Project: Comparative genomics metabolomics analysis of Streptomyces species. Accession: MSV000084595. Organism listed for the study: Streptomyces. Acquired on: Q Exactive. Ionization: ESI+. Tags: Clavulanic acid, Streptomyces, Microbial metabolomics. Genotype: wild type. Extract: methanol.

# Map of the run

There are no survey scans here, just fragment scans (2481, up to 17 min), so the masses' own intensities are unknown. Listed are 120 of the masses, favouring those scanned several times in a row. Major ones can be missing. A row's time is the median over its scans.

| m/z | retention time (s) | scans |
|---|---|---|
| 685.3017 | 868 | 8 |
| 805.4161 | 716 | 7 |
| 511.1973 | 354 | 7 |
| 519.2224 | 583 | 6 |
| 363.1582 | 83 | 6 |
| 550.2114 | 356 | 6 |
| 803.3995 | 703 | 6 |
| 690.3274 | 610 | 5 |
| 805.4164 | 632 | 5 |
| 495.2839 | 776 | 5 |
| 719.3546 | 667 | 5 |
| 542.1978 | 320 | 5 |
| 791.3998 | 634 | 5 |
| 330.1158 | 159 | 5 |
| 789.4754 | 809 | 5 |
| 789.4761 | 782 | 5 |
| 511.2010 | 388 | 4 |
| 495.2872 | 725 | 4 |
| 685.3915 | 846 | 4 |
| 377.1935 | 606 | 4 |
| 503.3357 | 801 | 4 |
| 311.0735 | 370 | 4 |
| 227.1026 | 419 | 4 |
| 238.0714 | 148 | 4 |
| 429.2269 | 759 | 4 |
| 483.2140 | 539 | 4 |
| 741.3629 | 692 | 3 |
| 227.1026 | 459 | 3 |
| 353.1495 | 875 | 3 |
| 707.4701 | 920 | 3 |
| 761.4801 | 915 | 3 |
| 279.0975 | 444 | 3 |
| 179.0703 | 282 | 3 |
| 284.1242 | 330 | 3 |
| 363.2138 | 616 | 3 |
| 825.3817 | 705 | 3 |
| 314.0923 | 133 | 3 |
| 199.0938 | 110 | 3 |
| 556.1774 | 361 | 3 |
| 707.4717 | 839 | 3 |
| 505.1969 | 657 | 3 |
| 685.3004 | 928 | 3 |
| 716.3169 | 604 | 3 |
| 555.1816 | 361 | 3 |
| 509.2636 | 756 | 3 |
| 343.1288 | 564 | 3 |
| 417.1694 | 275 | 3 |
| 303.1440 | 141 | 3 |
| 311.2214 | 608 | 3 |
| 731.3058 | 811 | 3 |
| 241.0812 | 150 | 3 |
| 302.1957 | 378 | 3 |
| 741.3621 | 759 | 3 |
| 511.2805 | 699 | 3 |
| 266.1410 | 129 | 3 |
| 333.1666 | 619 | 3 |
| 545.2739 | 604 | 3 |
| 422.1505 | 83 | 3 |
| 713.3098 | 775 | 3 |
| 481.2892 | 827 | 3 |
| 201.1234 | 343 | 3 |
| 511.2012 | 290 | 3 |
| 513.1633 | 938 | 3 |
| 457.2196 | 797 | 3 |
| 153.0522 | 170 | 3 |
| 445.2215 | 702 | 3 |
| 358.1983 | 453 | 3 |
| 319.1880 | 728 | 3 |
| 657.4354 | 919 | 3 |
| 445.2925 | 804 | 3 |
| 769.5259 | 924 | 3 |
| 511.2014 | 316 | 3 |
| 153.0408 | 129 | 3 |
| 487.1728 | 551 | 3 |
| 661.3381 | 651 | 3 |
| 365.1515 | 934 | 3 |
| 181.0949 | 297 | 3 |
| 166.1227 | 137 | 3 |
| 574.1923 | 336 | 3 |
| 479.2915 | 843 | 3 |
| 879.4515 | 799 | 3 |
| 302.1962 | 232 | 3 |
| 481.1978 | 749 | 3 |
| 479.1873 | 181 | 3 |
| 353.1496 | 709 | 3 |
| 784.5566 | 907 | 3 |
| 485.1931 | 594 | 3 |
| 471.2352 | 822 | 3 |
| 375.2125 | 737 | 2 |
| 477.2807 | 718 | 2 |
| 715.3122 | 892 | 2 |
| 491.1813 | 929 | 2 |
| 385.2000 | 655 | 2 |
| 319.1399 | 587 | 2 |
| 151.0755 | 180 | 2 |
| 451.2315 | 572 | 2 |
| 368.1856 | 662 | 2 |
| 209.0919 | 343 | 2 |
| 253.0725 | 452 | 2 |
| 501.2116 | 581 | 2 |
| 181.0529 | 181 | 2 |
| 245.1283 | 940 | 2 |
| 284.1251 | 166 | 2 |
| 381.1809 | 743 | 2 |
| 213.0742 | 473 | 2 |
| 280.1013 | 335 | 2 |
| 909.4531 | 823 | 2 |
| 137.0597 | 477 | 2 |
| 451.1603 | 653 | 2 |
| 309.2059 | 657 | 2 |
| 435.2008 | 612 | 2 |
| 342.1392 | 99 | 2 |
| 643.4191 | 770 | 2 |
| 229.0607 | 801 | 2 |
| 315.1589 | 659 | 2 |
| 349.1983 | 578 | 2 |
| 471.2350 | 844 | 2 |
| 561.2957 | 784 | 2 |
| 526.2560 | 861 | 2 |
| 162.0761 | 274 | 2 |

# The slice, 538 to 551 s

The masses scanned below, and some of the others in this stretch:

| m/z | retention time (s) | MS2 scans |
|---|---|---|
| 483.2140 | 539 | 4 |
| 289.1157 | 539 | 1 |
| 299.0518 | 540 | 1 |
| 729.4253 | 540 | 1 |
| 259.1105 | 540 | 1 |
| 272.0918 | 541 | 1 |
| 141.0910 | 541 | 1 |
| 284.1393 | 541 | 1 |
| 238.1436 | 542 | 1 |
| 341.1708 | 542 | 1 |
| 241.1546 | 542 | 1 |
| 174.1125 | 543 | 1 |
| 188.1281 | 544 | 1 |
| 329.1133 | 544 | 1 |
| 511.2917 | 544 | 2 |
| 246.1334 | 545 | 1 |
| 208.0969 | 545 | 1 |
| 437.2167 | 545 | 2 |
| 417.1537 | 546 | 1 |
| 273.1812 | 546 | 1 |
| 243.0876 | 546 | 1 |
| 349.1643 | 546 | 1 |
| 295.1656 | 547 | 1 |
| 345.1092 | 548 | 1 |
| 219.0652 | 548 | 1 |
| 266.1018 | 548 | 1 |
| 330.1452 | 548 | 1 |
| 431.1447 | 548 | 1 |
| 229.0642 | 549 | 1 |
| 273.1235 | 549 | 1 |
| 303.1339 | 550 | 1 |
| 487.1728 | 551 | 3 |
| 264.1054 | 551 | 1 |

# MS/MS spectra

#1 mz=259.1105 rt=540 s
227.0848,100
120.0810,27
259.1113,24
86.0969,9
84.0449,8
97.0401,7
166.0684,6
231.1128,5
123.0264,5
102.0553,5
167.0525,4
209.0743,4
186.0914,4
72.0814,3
Level 3: C11H18N2O3S | [M+H]+ | COC(=O)CCCCC1SCC2NC(=O)NC21 or isomer. Class: Organoheterocyclic compounds > Biotin and derivatives.
Peak formulas, by exact mass: 259.1113 = precursor; 227.0848 = C10H15N2O2S+; 209.0743 = C10H13N2OS+; 167.0525 = C9H11OS+; 166.0684 = C9H12NS+; 123.0264 = C7H7S+; 97.0401 = C4H5N2O+

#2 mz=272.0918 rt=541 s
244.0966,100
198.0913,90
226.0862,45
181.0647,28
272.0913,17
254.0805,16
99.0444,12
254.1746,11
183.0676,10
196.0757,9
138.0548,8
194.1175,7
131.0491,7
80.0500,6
Composition C15H14NO4+; not identified further. Class: Carboxylic acids and derivatives.
Peak formulas, by exact mass: 272.0913 = precursor; 244.0966 = C14H14NO3+; 226.0862 = C14H12NO2+; 198.0913 = C13H12NO+; 196.0757 = C13H10NO+; 181.0647 = C13H9O+; 138.0548 = C7H8NO2+; 131.0491 = C9H7O+; 99.0444 = C5H7O2+; 80.0500 = C5H6N+

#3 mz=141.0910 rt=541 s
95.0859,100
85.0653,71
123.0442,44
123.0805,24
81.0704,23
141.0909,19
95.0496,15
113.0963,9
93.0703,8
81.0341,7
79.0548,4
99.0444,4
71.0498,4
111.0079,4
Ion C8H13O2+, likely [M+H]+ of C8H12O2; structure open.
Peak formulas, by exact mass: 141.0909 = precursor; 123.0805 = C8H11O+; 113.0963 = C7H13O+; 99.0444 = C5H7O2+; 95.0859 = C7H11+; 95.0496 = C6H7O+; 93.0703 = C7H9+; 85.0653 = C5H9O+; 81.0704 = C6H9+; 81.0341 = C5H5O+; 79.0548 = C6H7+

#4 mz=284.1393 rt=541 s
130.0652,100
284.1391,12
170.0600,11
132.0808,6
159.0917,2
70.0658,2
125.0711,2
Level 2: cyclo(L-Trp-L-Pro) | C16H17N3O2 | [M+H]+ | O=C1NC(Cc2c[nH]c3ccccc23)C(=O)N2CCCC12 A positional isomer or stereoisomer could give the same spectrum. Compound class: Carboxylic acids and derivatives.
Peak formulas, by exact mass: 284.1391 = precursor; 170.0600 = C11H8NO+; 159.0917 = C10H11N2+ tryptophan immonium; 132.0808 = C9H10N+; 130.0652 = C9H8N+ indolylmethyl (quinolinium); 125.0711 = C6H9N2O+; 70.0658 = C4H8N+ pyrrolinium (proline/pyrrolidine immonium)

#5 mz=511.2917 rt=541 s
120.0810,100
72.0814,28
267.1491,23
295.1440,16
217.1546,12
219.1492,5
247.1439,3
Ion C28H39N4O5+, likely [M+H]+ of C28H38N4O5; structure open. Class: Polypeptides.
Candidates for C28H38N4O5 [M+H]+, with the chance of each: CC(C)C(NC(=O)C(NC(=O)C(Cc1ccccc1)NC(=O)C(N)Cc1ccccc1)C(C)C)C(=O)O (in silico), p=0.20; Bilaid A, CC(C)C(NC(=O)C(N)Cc1ccccc1)C(=O)NC(C(=O)NC(Cc1ccccc1)C(=O)O)C(C)C, p=0.04; none of these, p=0.76
Peak formulas, by exact mass: 295.1440 = C18H19N2O2+; 267.1491 = C17H19N2O+; 219.1492 = C13H19N2O+; 217.1546 = C10H21N2O3+; 120.0810 = C8H10N+; 72.0814 = C4H10N+

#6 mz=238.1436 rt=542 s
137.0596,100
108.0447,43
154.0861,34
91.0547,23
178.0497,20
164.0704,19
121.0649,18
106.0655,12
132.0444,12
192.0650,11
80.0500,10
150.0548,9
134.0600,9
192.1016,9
Ion C13H20NO3+, likely [M+H]+ of C13H19NO3; structure open.
Candidates for C13H19NO3 [M+H]+, with the chance of each: N-[2-(3,4-dihydroxyphenyl)ethyl]-3-methylbutanamide, CC(C)CC(=O)NCCc1ccc(O)c(O)c1 (in silico), p=0.08; dopamine-C5:0, CCCCC(=O)NCCc1ccc(O)c(O)c1 (in silico), p=0.06; none of these, p=0.86
Peak formulas, by exact mass: 192.1016 = C11H14NO2+; 164.0704 = C9H10NO2+; 154.0861 = C8H12NO2+; 150.0548 = C8H8NO2+; 137.0596 = C8H9O2+; 134.0600 = C8H8NO+; 121.0649 = C8H9O+; 108.0447 = C6H6NO+; 106.0655 = C7H8N+; 91.0547 = C7H7+; 80.0500 = C5H6N+

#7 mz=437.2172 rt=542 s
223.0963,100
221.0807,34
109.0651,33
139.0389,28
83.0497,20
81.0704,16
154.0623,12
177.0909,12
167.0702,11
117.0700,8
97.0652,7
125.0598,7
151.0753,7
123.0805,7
Ion C23H33O8+, likely [M+H]+ of C23H32O8; structure open.
Candidates for C23H32O8 [M+H]+, with the chance of each: 10,11-dihydroxy-citreoviridin, COc1cc(=O)oc(C=CC=CC(O)C(O)C(C)=CC2(C)OC(C)C(C)(O)C2O)c1C, p=0.38; CCC1OC2(C)C(O)C(CC(O)C=CC=Cc3oc(=O)cc(OC)c3C)OC1(C)C2O, p=0.08; none of these, p=0.54
Peak formulas, by exact mass: 223.0963 = C12H15O4+; 221.0807 = C12H13O4+; 177.0909 = C11H13O2+; 167.0702 = C9H11O3+; 154.0623 = C8H10O3+•; 151.0753 = C9H11O2+; 139.0389 = C7H7O3+; 125.0598 = C7H9O2+; 123.0805 = C8H11O+; 117.0700 = C9H9+; 109.0651 = C7H9O+; 97.0652 = C6H9O+; 83.0497 = C5H7O+; 81.0704 = C6H9+

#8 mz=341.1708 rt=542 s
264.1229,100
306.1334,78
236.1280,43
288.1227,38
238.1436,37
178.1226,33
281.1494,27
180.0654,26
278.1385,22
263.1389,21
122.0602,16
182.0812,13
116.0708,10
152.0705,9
Best ion formula, uncertain: C16H25N2O6+.
Peak formulas, by exact mass: 306.1334 = C16H20NO5+; 288.1227 = C16H18NO4+; 281.1494 = C14H21N2O4+; 278.1385 = C15H20NO4+; 264.1229 = C14H18NO4+; 263.1389 = C14H19N2O3+; 238.1436 = C13H20NO3+; 236.1280 = C13H18NO3+; 182.0812 = C9H12NO3+; 180.0654 = C9H10NO3+; 178.1226 = C11H16NO+; 152.0705 = C8H10NO2+; 122.0602 = C7H8NO+; 116.0708 = C5H10NO2+

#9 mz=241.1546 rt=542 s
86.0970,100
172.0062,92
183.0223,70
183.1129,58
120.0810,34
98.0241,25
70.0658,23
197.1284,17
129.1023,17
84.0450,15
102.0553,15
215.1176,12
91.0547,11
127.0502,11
Best ion formula, uncertain: C12H21N2O3+. This scan alone may not settle the call.
Peak formulas, by exact mass: 197.1284 = C10H17N2O2+; 183.1129 = C9H15N2O2+; 129.1023 = C6H13N2O+; 127.0502 = C5H7N2O2+; 120.0810 = C8H10N+; 102.0553 = C4H8NO2+; 98.0241 = C4H4NO2+; 91.0547 = C7H7+; 86.0970 = C5H12N+; 84.0450 = C4H6NO+; 70.0658 = C4H8N+

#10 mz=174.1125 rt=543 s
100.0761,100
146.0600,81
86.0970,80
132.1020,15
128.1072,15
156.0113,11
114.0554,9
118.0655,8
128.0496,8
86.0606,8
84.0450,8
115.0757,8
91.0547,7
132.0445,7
Ion C8H16NO3+, likely [M+H]+ of C8H15NO3; structure open.
Peak formulas, by exact mass: 132.1020 = C6H14NO2+; 128.1072 = C7H14NO+; 115.0757 = C6H11O2+; 114.0554 = C5H8NO2+; 100.0761 = C5H10NO+; 91.0547 = C7H7+; 86.0970 = C5H12N+; 86.0606 = C4H8NO+; 84.0450 = C4H6NO+

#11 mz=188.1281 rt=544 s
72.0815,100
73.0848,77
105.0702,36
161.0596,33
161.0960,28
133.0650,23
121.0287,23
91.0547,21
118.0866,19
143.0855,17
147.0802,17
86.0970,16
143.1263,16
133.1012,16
Ion C9H18NO3+, likely [M+H]+ of C9H17NO3; structure open. Much of the strong signal is not assigned to this ion.

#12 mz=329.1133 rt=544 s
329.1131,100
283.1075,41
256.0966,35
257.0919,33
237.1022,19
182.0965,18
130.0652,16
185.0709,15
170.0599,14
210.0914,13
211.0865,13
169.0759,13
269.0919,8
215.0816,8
Ion C17H17N2O5+, likely [M+H]+ of C17H16N2O5; structure open.
Peak formulas, by exact mass: 329.1131 = precursor; 283.1075 = C16H15N2O3+; 269.0919 = C15H13N2O3+; 257.0919 = C14H13N2O3+; 256.0966 = C15H14NO3+; 237.1022 = C15H13N2O+; 215.0816 = C12H11N2O2+; 211.0865 = C13H11N2O+; 210.0914 = C14H12NO+; 185.0709 = C11H9N2O+; 182.0965 = C13H12N+; 170.0599 = C11H8NO+; 169.0759 = C11H9N2+; 130.0652 = C9H8N+

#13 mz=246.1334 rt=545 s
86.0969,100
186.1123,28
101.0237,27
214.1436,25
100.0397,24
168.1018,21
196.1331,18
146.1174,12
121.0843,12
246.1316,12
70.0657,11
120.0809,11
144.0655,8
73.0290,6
Ion C11H20NO5+, likely [M+H]+ of C11H19NO5; structure open. Class: Carboxylic acids and derivatives.
Peak formulas, by exact mass: 246.1316 = precursor; 186.1123 = C9H16NO3+; 168.1018 = C9H14NO2+; 146.1174 = C7H16NO2+; 144.0655 = C6H10NO3+; 120.0809 = C8H10N+; 101.0237 = C4H5O3+; 100.0397 = C4H6NO2+; 86.0969 = C5H12N+; 73.0290 = C3H5O2+; 70.0657 = C4H8N+

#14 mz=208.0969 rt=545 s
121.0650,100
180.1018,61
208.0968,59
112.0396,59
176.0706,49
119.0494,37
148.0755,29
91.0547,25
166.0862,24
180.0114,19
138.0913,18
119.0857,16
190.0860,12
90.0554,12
Composition C11H14NO3+; not identified further.
Peak formulas, by exact mass: 208.0968 = precursor; 190.0860 = C11H12NO2+; 180.1018 = C10H14NO2+; 176.0706 = C10H10NO2+; 166.0862 = C9H12NO2+; 148.0755 = C9H10NO+; 138.0913 = C8H12NO+; 121.0650 = C8H9O+; 119.0857 = C9H11+; 119.0494 = C8H7O+; 112.0396 = C5H6NO2+; 91.0547 = C7H7+; 90.0554 = C3H8NO2+

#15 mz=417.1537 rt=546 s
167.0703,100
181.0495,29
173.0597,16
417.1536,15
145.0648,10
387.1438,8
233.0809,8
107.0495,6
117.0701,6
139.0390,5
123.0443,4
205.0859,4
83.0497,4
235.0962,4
Composition C22H25O8+; not identified further.
Candidates for C22H26O9 [M+H-H2O]+, with the chance of each: Ciwujiatone, COc1cc(C(=O)C2COC(c3cc(OC)c(O)c(OC)c3)C2CO)cc(OC)c1O, p=0.34; none of these, p=0.66
Peak formulas, by exact mass: 417.1536 = precursor; 387.1438 = C21H23O7+; 233.0809 = C13H13O4+; 205.0859 = C12H13O3+; 181.0495 = C9H9O4+; 173.0597 = C11H9O2+; 167.0703 = C9H11O3+; 145.0648 = C10H9O+; 139.0390 = C7H7O3+; 123.0443 = C7H7O2+; 117.0701 = C9H9+; 107.0495 = C7H7O+

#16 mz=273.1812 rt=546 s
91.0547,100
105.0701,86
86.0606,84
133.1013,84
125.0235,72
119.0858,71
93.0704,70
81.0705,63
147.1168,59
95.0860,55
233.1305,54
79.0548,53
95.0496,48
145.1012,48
Ion C13H25N2O4+, likely [M+H]+ of C13H24N2O4; structure open. This ion alone may not settle the call.
Peak formulas, by exact mass: 147.1168 = C11H15+; 145.1012 = C11H13+; 133.1013 = C10H13+; 125.0235 = C6H5O3+; 119.0858 = C9H11+; 105.0701 = C8H9+; 95.0860 = C7H11+; 95.0496 = C6H7O+; 93.0704 = C7H9+; 91.0547 = C7H7+; 86.0606 = C4H8NO+; 81.0705 = C6H9+; 79.0548 = C6H7+

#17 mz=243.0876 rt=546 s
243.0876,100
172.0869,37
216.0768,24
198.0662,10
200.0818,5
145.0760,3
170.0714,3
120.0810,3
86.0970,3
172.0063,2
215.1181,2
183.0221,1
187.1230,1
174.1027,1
C12H10N4O2, seen as [M+H]+. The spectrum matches lumichrome, c12nc3cc(C)c(C)cc3nc1[nH]c(=O)[nH]c2=O (MSI level 2). Belongs to Organoheterocyclic compounds / Pteridines and derivatives.
Peak formulas, by exact mass: 243.0876 = precursor; 216.0768 = C11H10N3O2+; 200.0818 = C11H10N3O+; 198.0662 = C11H8N3O+; 172.0869 = C10H10N3+; 170.0714 = C10H8N3+; 145.0760 = C9H9N2+

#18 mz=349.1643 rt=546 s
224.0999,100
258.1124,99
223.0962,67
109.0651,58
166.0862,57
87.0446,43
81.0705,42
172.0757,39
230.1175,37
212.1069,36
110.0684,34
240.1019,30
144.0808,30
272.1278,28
Small ions: 144.0808 C10H10N+, 109.0651 C7H9O+, 87.0446 C4H7O2+, 81.0705 C6H9+.

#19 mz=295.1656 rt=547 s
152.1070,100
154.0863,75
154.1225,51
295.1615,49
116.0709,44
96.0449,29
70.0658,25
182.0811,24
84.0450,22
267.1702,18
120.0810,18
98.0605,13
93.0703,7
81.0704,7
Candidate ion formulas, none certain: C15H23N2O4+ 0.31. Neutral losses: CO to 267.1702. Small ions: 154.1225 C9H16NO+, 154.0863 C8H12NO2+, 152.1070 C9H14NO+, 120.0810 C8H10N+, 116.0709 C5H10NO2+, 98.0605 C5H8NO+, 96.0449 C5H6NO+, 93.0703 C7H9+, 84.0450 C4H6NO+, 81.0704 C6H9+. Commonly read as 120.0810 (phenylalanine immonium), 84.0450 (glutamate or glutamine fragment), though other structures fit.

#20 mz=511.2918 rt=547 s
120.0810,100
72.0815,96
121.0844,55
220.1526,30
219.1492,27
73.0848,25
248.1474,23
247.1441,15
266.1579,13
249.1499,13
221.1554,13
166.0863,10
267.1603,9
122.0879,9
Best ion formula, uncertain: C28H39N4O5+.
Peak formulas, by exact mass: 249.1499 = C15H21O3+; 247.1441 = C14H19N2O2+; 219.1492 = C13H19N2O+; 166.0863 = C9H12NO2+; 120.0810 = C8H10N+; 72.0815 = C4H10N+

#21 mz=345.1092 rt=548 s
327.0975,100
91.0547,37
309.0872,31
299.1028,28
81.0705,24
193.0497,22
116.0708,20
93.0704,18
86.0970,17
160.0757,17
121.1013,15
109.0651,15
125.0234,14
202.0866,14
Small ions: 160.0757 C10H10NO+, 125.0234 C6H5O3+, 121.1013 C9H13+, 116.0708 C5H10NO2+, 109.0651 C7H9O+, 93.0704 C7H9+, 91.0547 C7H7+, 86.0970 C5H12N+, 81.0705 C6H9+. Commonly read as 91.0547 (benzyl or tropylium), 86.0970 (leucine or isoleucine immonium), though other structures fit.

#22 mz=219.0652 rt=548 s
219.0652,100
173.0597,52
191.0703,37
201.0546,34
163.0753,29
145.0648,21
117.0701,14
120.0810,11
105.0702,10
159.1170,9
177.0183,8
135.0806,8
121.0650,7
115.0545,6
C12H11O4+ fits the precursor's mass; [M+H]+ of C12H10O4. Structure not assigned.
Peak formulas, by exact mass: 219.0652 = precursor; 201.0546 = C12H9O3+; 191.0703 = C11H11O3+; 177.0183 = C9H5O4+; 173.0597 = C11H9O2+; 163.0753 = C10H11O2+; 145.0648 = C10H9O+; 135.0806 = C9H11O+; 121.0650 = C8H9O+; 117.0701 = C9H9+; 115.0545 = C9H7+; 105.0702 = C8H9+

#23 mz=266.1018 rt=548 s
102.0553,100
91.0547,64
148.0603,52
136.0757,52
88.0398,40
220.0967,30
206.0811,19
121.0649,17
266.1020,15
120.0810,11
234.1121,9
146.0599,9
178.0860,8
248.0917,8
Ion C13H16NO5+, likely [M+H]+ of C13H15NO5; structure open. Class: Carboxylic acids and derivatives.
Peak formulas, by exact mass: 266.1020 = precursor; 248.0917 = C13H14NO4+; 220.0967 = C12H14NO3+; 206.0811 = C11H12NO3+; 178.0860 = C10H12NO2+; 148.0603 = C5H10NO4+; 146.0599 = C9H8NO+; 136.0757 = C8H10NO+; 121.0649 = C8H9O+; 120.0810 = C8H10N+; 102.0553 = C4H8NO2+; 91.0547 = C7H7+; 88.0398 = C3H6NO2+

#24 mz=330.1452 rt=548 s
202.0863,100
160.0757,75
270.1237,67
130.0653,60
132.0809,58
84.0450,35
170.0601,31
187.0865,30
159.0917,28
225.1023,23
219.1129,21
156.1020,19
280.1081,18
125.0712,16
Ion C17H20N3O4+, likely [M+H]+ of C17H19N3O4; structure open. Class: Carboxylic acids and derivatives.
Peak formulas, by exact mass: 280.1081 = C16H14N3O2+; 270.1237 = C15H16N3O2+; 225.1023 = C14H13N2O+; 219.1129 = C12H15N2O2+; 202.0863 = C12H12NO2+; 187.0865 = C11H11N2O+; 170.0601 = C11H8NO+; 160.0757 = C10H10NO+; 159.0917 = C10H11N2+; 156.1020 = C8H14NO2+; 132.0809 = C9H10N+; 130.0653 = C9H8N+; 125.0712 = C6H9N2O+; 84.0450 = C4H6NO+

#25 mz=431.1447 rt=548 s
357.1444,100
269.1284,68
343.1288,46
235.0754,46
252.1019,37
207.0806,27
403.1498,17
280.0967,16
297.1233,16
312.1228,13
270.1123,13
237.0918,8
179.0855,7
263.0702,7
Ion C21H23N2O8+, likely [M+H]+ of C21H22N2O8; structure open. Class: Carboxylic acids and derivatives.
Candidates for C21H22N2O8 [M+H]+, with the chance of each: COC(=O)C(Cc1ccc(O)c(-c2cc(CC(NC=O)C(=O)O)ccc2O)c1)NC=O (in silico), p=0.19; CC(=O)NC(Cc1ccc(O)c(-c2cc(CC(NC=O)C(=O)O)ccc2O)c1)C(=O)O (in silico), p=0.03; none of these, p=0.78
Peak formulas, by exact mass: 403.1498 = C20H23N2O7+; 357.1444 = C19H21N2O5+; 343.1288 = C18H19N2O5+; 312.1228 = C18H18NO4+; 297.1233 = C17H17N2O3+; 280.0967 = C17H14NO3+; 270.1123 = C16H16NO3+; 269.1284 = C16H17N2O2+; 263.0702 = C17H11O3+; 252.1019 = C16H14NO2+; 237.0918 = C16H13O2+; 235.0754 = C16H11O2+; 207.0806 = C15H11O+; 179.0855 = C14H11+

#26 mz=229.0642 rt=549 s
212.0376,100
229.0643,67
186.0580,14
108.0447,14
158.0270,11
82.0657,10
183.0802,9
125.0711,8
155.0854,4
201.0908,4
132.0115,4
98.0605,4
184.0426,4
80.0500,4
Composition C9H13N2O3S+; not identified further. Class: Carboxylic acids and derivatives.
Peak formulas, by exact mass: 229.0643 = precursor; 212.0376 = C9H10NO3S+; 186.0580 = C8H12NO2S+; 158.0270 = C6H8NO2S+; 125.0711 = C6H9N2O+; 108.0447 = C6H6NO+; 82.0657 = C5H8N+

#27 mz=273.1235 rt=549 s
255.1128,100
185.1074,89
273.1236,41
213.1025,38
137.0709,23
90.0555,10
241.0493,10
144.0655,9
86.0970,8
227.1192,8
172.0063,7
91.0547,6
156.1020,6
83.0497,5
Ion C15H17N2O3+, likely [M+H]+ of C15H16N2O3; structure open.
Candidates for C15H16N2O3 [M+H]+, with the chance of each: 5-acetamido-2-(2,5-dimethylpyrrol-1-yl)benzoic acid, CC(=O)Nc1ccc(-n2c(C)ccc2C)c(C(=O)O)c1, p=0.18; none of these, p=0.82
Peak formulas, by exact mass: 273.1236 = precursor; 255.1128 = C15H15N2O2+; 227.1192 = C14H15N2O+; 213.1025 = C13H13N2O+; 185.1074 = C12H13N2+; 144.0655 = C6H10NO3+; 137.0709 = C7H9N2O+; 91.0547 = C7H7+; 90.0555 = C3H8NO2+; 86.0970 = C5H12N+; 83.0497 = C5H7O+

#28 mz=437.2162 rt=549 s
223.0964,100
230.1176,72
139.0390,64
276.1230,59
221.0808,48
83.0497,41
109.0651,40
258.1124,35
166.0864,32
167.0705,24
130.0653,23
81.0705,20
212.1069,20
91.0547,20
Small ions: 167.0705 C9H11O3+, 139.0390 C7H7O3+, 130.0653 C9H8N+, 109.0651 C7H9O+, 91.0547 C7H7+, 83.0497 C5H7O+, 81.0705 C6H9+. Commonly read as 130.0653 (indole methylene), 91.0547 (benzyl or tropylium), though other structures fit.

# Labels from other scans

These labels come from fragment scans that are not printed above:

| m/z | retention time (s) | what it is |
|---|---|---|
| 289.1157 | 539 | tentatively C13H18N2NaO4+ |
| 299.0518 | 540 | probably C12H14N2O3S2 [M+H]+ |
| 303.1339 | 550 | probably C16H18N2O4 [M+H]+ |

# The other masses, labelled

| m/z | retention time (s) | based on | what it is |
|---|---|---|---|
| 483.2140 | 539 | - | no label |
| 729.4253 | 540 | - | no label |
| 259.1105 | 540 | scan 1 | tentatively COC(=O)CCCCC1SCC2NC(=O)NC21 or an isomer, C11H18N2O3S [M+H]+ |
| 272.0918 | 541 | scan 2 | C15H14NO4+ |
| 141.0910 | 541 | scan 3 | probably C8H12O2 [M+H]+ |
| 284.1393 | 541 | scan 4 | putatively cyclo(L-Trp-L-Pro), C16H17N3O2 [M+H]+ |
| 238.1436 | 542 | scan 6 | probably C13H19NO3 [M+H]+ |
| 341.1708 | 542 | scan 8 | tentatively C16H25N2O6+ |
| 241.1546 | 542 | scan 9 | tentatively C12H21N2O3+ |
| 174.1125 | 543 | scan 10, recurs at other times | probably C8H15NO3 [M+H]+ (perhaps background, or a peak's tail) |
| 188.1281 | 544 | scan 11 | probably C9H17NO3 [M+H]+ (the spectrum may be mixed) |
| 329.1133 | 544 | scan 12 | probably C17H16N2O5 [M+H]+ |
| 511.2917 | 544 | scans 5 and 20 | probably C28H38N4O5 [M+H]+ |
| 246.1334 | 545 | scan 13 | probably C11H19NO5 [M+H]+ |
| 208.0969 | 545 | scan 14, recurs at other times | C11H14NO3+ (perhaps background, or a peak's tail) |
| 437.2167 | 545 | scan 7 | probably C23H32O8 [M+H]+ |
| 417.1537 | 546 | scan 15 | C22H25O8+ |
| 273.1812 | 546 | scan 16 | probably C13H24N2O4 [M+H]+ |
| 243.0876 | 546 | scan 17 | putatively lumichrome, C12H10N4O2 [M+H]+ |
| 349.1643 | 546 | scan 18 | no label |
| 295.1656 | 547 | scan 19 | no label |
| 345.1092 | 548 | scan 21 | no label |
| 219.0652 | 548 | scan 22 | probably C12H10O4 [M+H]+ |
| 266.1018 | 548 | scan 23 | probably C13H15NO5 [M+H]+ |
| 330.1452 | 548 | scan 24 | probably C17H19N3O4 [M+H]+ |
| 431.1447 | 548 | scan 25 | probably C21H22N2O8 [M+H]+ |
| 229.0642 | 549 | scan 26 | C9H13N2O3S+ |
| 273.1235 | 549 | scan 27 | probably C15H16N2O3 [M+H]+ |
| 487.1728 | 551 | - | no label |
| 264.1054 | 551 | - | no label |